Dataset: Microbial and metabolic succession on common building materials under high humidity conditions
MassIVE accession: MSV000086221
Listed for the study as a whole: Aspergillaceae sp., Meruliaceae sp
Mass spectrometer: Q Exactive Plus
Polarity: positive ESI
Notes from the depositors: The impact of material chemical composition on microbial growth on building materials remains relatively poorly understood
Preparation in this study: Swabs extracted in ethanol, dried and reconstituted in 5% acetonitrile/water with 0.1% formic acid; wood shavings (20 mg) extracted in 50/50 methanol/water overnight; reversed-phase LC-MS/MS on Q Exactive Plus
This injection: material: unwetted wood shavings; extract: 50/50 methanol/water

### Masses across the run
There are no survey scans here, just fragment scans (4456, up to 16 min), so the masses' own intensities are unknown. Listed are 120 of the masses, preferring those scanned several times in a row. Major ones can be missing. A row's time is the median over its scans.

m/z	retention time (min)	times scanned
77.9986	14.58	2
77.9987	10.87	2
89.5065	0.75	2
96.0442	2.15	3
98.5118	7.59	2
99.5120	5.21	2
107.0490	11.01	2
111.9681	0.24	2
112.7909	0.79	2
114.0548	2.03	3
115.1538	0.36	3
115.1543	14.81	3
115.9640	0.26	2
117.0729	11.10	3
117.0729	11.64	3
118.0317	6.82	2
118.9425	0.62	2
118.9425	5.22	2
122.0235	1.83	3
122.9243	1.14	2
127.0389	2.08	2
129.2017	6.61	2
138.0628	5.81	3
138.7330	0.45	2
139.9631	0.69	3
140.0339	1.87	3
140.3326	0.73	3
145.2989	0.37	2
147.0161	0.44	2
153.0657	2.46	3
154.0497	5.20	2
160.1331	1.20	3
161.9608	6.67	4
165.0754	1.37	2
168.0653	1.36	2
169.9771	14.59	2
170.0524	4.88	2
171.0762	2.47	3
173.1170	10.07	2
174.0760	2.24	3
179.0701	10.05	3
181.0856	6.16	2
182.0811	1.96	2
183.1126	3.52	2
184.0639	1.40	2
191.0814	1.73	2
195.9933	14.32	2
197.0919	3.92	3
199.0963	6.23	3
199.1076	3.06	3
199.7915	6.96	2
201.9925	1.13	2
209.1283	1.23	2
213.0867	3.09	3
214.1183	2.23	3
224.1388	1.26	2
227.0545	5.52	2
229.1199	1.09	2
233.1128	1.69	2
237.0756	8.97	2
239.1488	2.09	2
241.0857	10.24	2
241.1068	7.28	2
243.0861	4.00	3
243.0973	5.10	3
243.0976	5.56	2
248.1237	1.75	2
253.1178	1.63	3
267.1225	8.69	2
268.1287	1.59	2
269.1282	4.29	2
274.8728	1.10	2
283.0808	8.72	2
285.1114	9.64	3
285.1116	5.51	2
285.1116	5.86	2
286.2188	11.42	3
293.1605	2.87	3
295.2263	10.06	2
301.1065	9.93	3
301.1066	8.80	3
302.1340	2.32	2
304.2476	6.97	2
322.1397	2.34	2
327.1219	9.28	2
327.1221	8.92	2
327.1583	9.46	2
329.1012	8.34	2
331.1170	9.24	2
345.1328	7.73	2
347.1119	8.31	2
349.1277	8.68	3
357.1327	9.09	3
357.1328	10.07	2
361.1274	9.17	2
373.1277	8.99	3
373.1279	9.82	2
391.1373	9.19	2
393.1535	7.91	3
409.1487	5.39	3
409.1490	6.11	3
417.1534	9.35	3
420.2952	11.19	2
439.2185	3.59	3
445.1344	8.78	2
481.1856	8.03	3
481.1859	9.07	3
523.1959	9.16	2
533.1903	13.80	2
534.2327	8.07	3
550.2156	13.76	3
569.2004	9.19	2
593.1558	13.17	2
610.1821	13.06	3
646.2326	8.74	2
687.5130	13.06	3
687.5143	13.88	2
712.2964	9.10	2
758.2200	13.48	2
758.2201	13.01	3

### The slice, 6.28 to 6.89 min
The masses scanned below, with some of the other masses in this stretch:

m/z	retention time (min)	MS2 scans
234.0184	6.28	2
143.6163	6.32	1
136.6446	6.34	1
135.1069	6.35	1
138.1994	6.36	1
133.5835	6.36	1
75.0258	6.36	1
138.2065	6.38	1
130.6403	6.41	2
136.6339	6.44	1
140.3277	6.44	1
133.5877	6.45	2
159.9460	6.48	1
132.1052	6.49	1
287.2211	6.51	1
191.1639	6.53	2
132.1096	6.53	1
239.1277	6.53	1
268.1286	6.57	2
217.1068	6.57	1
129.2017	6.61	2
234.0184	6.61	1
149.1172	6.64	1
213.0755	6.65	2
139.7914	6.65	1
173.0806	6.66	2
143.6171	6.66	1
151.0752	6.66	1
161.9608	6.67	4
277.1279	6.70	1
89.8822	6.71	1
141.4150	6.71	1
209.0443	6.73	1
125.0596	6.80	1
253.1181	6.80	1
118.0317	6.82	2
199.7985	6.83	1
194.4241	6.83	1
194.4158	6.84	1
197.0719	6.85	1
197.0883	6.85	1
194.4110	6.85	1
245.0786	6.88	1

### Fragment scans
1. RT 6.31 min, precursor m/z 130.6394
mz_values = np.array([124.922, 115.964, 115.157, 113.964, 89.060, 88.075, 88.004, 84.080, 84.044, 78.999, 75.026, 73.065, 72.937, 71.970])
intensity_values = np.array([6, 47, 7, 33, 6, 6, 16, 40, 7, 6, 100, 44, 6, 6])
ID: Not annotated.

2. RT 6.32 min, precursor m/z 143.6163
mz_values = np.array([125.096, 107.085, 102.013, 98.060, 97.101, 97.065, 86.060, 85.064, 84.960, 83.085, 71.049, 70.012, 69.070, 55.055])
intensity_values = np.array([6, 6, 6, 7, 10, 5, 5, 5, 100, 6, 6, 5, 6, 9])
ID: Unknown.

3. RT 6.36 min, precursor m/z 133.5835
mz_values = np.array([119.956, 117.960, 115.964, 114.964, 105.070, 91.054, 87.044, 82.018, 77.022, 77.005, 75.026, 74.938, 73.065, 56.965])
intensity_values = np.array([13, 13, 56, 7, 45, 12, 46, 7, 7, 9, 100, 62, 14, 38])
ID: Unassigned.

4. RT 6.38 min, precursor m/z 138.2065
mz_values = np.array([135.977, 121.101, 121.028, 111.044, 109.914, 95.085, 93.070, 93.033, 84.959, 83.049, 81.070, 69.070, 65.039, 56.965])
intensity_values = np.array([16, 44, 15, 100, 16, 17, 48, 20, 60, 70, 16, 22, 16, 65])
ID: Unknown.

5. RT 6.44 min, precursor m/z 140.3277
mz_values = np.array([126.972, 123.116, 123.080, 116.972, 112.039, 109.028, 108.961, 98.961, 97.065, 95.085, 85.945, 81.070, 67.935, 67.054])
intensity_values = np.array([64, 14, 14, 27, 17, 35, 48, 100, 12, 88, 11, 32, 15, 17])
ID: No confident match or formula.

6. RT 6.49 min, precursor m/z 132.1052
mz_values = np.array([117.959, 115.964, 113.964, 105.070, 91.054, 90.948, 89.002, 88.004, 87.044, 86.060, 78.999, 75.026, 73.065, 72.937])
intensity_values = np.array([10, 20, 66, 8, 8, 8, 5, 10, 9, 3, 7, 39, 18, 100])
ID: Not annotated.

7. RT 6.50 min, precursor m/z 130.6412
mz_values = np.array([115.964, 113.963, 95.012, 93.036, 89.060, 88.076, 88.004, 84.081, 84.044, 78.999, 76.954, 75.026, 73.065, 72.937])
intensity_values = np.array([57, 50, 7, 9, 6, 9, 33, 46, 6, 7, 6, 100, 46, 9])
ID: No confident match or formula.

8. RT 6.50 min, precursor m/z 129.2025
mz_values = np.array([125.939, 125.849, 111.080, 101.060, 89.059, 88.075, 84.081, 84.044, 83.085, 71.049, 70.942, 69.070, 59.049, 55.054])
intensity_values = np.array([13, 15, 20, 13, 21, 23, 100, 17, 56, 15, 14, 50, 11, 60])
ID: No annotation.

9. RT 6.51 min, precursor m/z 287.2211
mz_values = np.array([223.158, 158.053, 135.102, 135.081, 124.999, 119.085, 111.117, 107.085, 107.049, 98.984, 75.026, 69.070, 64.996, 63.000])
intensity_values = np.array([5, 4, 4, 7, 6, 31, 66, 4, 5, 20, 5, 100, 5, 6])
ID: Best structure, with high confidence: 2,2,4-Trimethyl-1,3-pentadienol diisobutyrate, CC(C)C(=O)OCC(C)(C)C(OC(=O)C(C)C)C(C)C (C16H30O4, [M+H]+). (p = 0.94). Class: Carboxylic acids and derivatives.
Possible structures for C16H30O4 [M+H]+ (probability):
2,2,4-Trimethyl-1,3-pentadienol diisobutyrate, CC(C)C(=O)OCC(C)(C)C(OC(=O)C(C)C)C(C)C 0.94
other 0.06
Peak formulas, by exact mass:
69.070: C5H9+
107.049: C7H7O+
111.117: C8H15+
119.085: C9H11+
135.081: C9H11O+
135.102: C6H15O3+

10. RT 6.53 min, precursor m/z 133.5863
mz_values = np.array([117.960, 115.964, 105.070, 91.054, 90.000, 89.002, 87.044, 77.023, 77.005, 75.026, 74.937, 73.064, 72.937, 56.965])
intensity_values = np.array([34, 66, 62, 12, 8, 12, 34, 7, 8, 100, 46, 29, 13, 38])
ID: No annotation.

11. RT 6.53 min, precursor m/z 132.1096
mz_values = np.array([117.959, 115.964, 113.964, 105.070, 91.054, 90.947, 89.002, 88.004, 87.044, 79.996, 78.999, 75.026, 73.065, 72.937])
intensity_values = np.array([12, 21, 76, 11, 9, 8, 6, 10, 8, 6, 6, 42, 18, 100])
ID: Ion formula probably C7H15O2+. The selected precursor is its M+1 isotope peak.

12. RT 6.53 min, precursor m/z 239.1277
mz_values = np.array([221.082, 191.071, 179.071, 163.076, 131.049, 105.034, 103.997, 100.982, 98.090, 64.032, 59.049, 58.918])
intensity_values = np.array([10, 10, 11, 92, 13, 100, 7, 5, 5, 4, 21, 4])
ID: Likely formula C13H18O4 ([M+H]+, ion C13H19O4+). (p = 0.95).
Possible structures for C13H18O4 [M+H]+ (probability):
2-[2-(2-methoxyethoxy)ethoxy]-1-phenylethanone, COCCOCCOCC(=O)c1ccccc1 0.14
1-(2-hydroxypropoxy)propan-2-yl benzoate, CC(O)COCC(C)OC(=O)c1ccccc1 0.09
other 0.77
Peak formulas, by exact mass:
59.049: C3H7O+
105.034: C7H5O+
131.049: C9H7O+
163.076: C10H11O2+
179.071: C10H11O3+
191.071: C11H11O3+

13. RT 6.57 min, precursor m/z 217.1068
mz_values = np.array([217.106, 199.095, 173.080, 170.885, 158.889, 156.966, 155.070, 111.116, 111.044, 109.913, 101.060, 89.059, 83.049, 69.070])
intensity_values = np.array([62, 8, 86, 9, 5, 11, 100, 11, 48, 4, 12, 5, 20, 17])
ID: Composition C10H17O5+; not identified further. (p = 0.93).
Peak formulas, by exact mass:
69.070: C5H9+
83.049: C5H7O+
89.059: C4H9O2+
101.060: C5H9O2+
111.044: C6H7O2+
111.116: C8H15+
155.070: C8H11O3+
173.080: C8H13O4+
199.095: C10H15O4+
217.106: C10H17O5+ precursor

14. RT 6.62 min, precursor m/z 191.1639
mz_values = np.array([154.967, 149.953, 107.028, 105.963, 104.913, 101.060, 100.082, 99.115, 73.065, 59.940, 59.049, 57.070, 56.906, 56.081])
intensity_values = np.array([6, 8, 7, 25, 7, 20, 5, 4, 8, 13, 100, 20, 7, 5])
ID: Likely formula C10H22O3 ([M+H]+, ion C10H23O3+). (p = 0.96). Class: Organooxygen compounds.
Possible structures for C10H22O3 [M+H]+ (probability):
1-(1-butoxypropan-2-yloxy)propan-2-ol, CCCCOCC(C)OCC(C)O 0.11
3-(3-butoxypropoxy)propan-1-ol, CCCCOCCCOCCCO (in silico) 0.09
other 0.80
Peak formulas, by exact mass:
57.070: C4H9+
59.049: C3H7O+
73.065: C4H9O+
101.060: C5H9O2+

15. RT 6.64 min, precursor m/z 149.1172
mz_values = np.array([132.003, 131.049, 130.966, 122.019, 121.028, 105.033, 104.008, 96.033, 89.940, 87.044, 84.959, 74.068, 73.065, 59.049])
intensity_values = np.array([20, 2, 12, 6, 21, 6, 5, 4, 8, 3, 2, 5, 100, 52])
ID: Likely formula C7H16O3 ([M+H]+, ion C7H17O3+). (p = 0.98). Class: Organooxygen compounds.
Peak formulas, by exact mass:
59.049: C3H7O+
73.065: C4H9O+

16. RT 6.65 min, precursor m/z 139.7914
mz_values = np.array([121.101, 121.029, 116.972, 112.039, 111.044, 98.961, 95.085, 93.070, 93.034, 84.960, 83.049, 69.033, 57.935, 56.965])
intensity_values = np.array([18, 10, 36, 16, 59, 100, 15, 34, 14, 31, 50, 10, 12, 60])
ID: No confident match or formula.

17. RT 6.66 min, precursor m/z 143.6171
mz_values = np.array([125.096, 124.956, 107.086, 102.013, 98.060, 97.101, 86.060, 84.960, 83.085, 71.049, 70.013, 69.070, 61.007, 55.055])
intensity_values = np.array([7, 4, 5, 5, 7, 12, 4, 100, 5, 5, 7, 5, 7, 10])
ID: No confident match or formula.

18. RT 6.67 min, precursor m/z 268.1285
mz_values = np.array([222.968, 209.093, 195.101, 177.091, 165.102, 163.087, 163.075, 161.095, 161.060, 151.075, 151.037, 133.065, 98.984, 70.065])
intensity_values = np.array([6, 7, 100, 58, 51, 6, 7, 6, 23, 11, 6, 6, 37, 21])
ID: By mass alone: 70.065 C4H8N+. Commonly read as 70.065 (proline immonium), though other structures fit. Formula candidates: C12H18N3O4+, score 0.38.

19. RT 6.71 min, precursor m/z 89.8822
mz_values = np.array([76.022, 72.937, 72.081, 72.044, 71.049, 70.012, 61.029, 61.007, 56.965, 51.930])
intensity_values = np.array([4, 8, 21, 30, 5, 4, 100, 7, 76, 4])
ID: Unassigned.

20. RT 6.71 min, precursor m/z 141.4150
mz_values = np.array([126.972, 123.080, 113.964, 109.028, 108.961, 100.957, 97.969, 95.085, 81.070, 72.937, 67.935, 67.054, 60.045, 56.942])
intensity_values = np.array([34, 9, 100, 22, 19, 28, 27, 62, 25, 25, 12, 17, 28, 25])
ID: No annotation.

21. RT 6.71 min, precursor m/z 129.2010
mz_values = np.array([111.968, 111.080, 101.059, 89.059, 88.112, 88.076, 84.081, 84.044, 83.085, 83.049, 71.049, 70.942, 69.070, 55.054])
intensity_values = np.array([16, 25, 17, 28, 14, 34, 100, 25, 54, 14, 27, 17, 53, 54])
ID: No annotation.

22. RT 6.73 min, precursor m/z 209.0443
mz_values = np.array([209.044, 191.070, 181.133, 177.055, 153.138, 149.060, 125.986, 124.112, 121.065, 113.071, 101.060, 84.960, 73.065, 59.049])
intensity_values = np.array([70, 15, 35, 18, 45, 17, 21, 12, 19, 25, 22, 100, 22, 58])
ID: Ion formula probably C10H9O5+. Another ion of the same compound would help confirm this.

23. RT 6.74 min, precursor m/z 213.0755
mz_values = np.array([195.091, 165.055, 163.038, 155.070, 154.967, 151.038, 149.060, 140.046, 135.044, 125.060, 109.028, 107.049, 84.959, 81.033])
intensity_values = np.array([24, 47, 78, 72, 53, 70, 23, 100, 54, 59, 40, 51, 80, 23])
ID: Likely formula C10H12O5 ([M+H]+, ion C10H13O5+). (p = 0.97).
Possible structures for C10H12O5 [M+H]+ (probability):
Danielone, COc1cc(C(=O)CO)cc(OC)c1O 0.10
other 0.90
Peak formulas, by exact mass:
81.033: C5H5O+
107.049: C7H7O+
109.028: C6H5O2+
125.060: C7H9O2+
135.044: C8H7O2+
140.046: C7H8O3+•
149.060: C9H9O2+
151.038: C8H7O3+
155.070: C8H11O3+
163.038: C9H7O3+
165.055: C9H9O3+

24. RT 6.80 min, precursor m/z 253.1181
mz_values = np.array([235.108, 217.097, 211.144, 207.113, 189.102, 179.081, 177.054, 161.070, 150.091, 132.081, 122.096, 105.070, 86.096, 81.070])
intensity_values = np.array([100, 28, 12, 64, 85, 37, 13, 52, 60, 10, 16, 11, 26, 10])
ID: Likely formula C12H16N2O4 ([M+H]+, ion C12H17N2O4+). (p = 0.83).
Possible structures for C12H16N2O4 [M+H]+ (probability):
CN1C(=O)NC(=O)C(C)(C2=CC(O)CCC2)C1=O 0.08
3-ethyl-2,5-pyrazinedipropanoic acid, CCc1nc(CCC(=O)O)cnc1CCC(=O)O 0.05
other 0.87
Peak formulas, by exact mass:
81.070: C6H9+
86.096: C5H12N+
105.070: C8H9+
122.096: C8H12N+
132.081: C9H10N+
150.091: C9H12NO+
161.070: C9H9N2O+
177.054: C10H9O3+
179.081: C9H11N2O2+
189.102: C11H13N2O+
207.113: C11H15N2O2+
217.097: C12H13N2O2+
235.108: C12H15N2O3+

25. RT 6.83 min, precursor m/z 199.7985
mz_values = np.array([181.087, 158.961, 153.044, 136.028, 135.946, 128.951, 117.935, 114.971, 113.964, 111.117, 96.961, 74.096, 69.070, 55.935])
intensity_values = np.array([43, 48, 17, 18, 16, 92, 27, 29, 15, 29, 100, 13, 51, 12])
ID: No annotation.

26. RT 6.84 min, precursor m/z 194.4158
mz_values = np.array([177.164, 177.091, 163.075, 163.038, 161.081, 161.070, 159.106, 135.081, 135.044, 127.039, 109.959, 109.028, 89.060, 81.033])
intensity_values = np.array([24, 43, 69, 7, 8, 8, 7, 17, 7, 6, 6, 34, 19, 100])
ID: Not annotated.

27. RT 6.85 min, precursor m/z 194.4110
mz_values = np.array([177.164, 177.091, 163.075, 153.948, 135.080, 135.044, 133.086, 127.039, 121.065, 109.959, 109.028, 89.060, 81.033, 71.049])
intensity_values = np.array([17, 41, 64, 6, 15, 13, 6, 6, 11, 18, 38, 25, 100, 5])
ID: No confident match or formula.

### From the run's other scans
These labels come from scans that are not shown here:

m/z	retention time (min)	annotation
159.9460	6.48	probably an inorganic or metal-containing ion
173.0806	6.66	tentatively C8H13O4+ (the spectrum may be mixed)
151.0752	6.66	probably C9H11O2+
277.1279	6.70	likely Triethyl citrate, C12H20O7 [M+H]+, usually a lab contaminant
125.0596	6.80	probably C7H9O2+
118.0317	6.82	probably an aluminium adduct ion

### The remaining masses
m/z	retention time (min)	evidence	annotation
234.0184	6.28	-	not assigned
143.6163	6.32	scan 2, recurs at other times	not assigned (perhaps background, or a peak's tail)
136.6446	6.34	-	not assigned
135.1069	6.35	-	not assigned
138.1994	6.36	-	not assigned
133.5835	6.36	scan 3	not assigned
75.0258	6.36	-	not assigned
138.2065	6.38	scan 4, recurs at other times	not assigned (perhaps background, or a peak's tail)
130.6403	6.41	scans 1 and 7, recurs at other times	not assigned (perhaps background, or a peak's tail)
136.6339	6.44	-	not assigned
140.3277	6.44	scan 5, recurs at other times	not assigned (perhaps background, or a peak's tail)
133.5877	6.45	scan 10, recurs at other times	not assigned (perhaps background, or a peak's tail)
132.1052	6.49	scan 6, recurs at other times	not assigned (perhaps background, or a peak's tail)
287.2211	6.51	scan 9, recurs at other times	2,2,4-Trimethyl-1,3-pentadienol diisobutyrate, C16H30O4 [M+H]+, usually a lab contaminant (perhaps background, or a peak's tail)
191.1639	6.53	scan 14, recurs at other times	probably C10H22O3 [M+H]+ (perhaps background, or a peak's tail)
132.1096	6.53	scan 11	perhaps an isotope peak of C7H15O2+
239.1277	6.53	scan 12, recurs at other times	probably C13H18O4 [M+H]+ (perhaps background, or a peak's tail)
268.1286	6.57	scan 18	not assigned
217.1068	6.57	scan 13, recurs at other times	C10H17O5+ (perhaps background, or a peak's tail)
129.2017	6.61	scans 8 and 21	not assigned
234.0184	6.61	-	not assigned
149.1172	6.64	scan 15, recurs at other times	probably C7H16O3 [M+H]+ (perhaps background, or a peak's tail)
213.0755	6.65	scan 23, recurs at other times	probably C10H12O5 [M+H]+ (perhaps background, or a peak's tail)
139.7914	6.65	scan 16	not assigned
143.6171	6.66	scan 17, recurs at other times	not assigned (perhaps background, or a peak's tail)
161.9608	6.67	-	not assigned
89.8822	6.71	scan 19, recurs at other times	not assigned (perhaps background, or a peak's tail)
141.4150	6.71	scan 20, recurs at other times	not assigned (perhaps background, or a peak's tail)
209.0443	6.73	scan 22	tentatively C10H9O5+
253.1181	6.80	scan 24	probably C12H16N2O4 [M+H]+
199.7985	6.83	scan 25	not assigned
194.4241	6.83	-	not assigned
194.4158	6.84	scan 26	not assigned
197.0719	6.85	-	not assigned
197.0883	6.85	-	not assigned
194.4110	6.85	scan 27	not assigned
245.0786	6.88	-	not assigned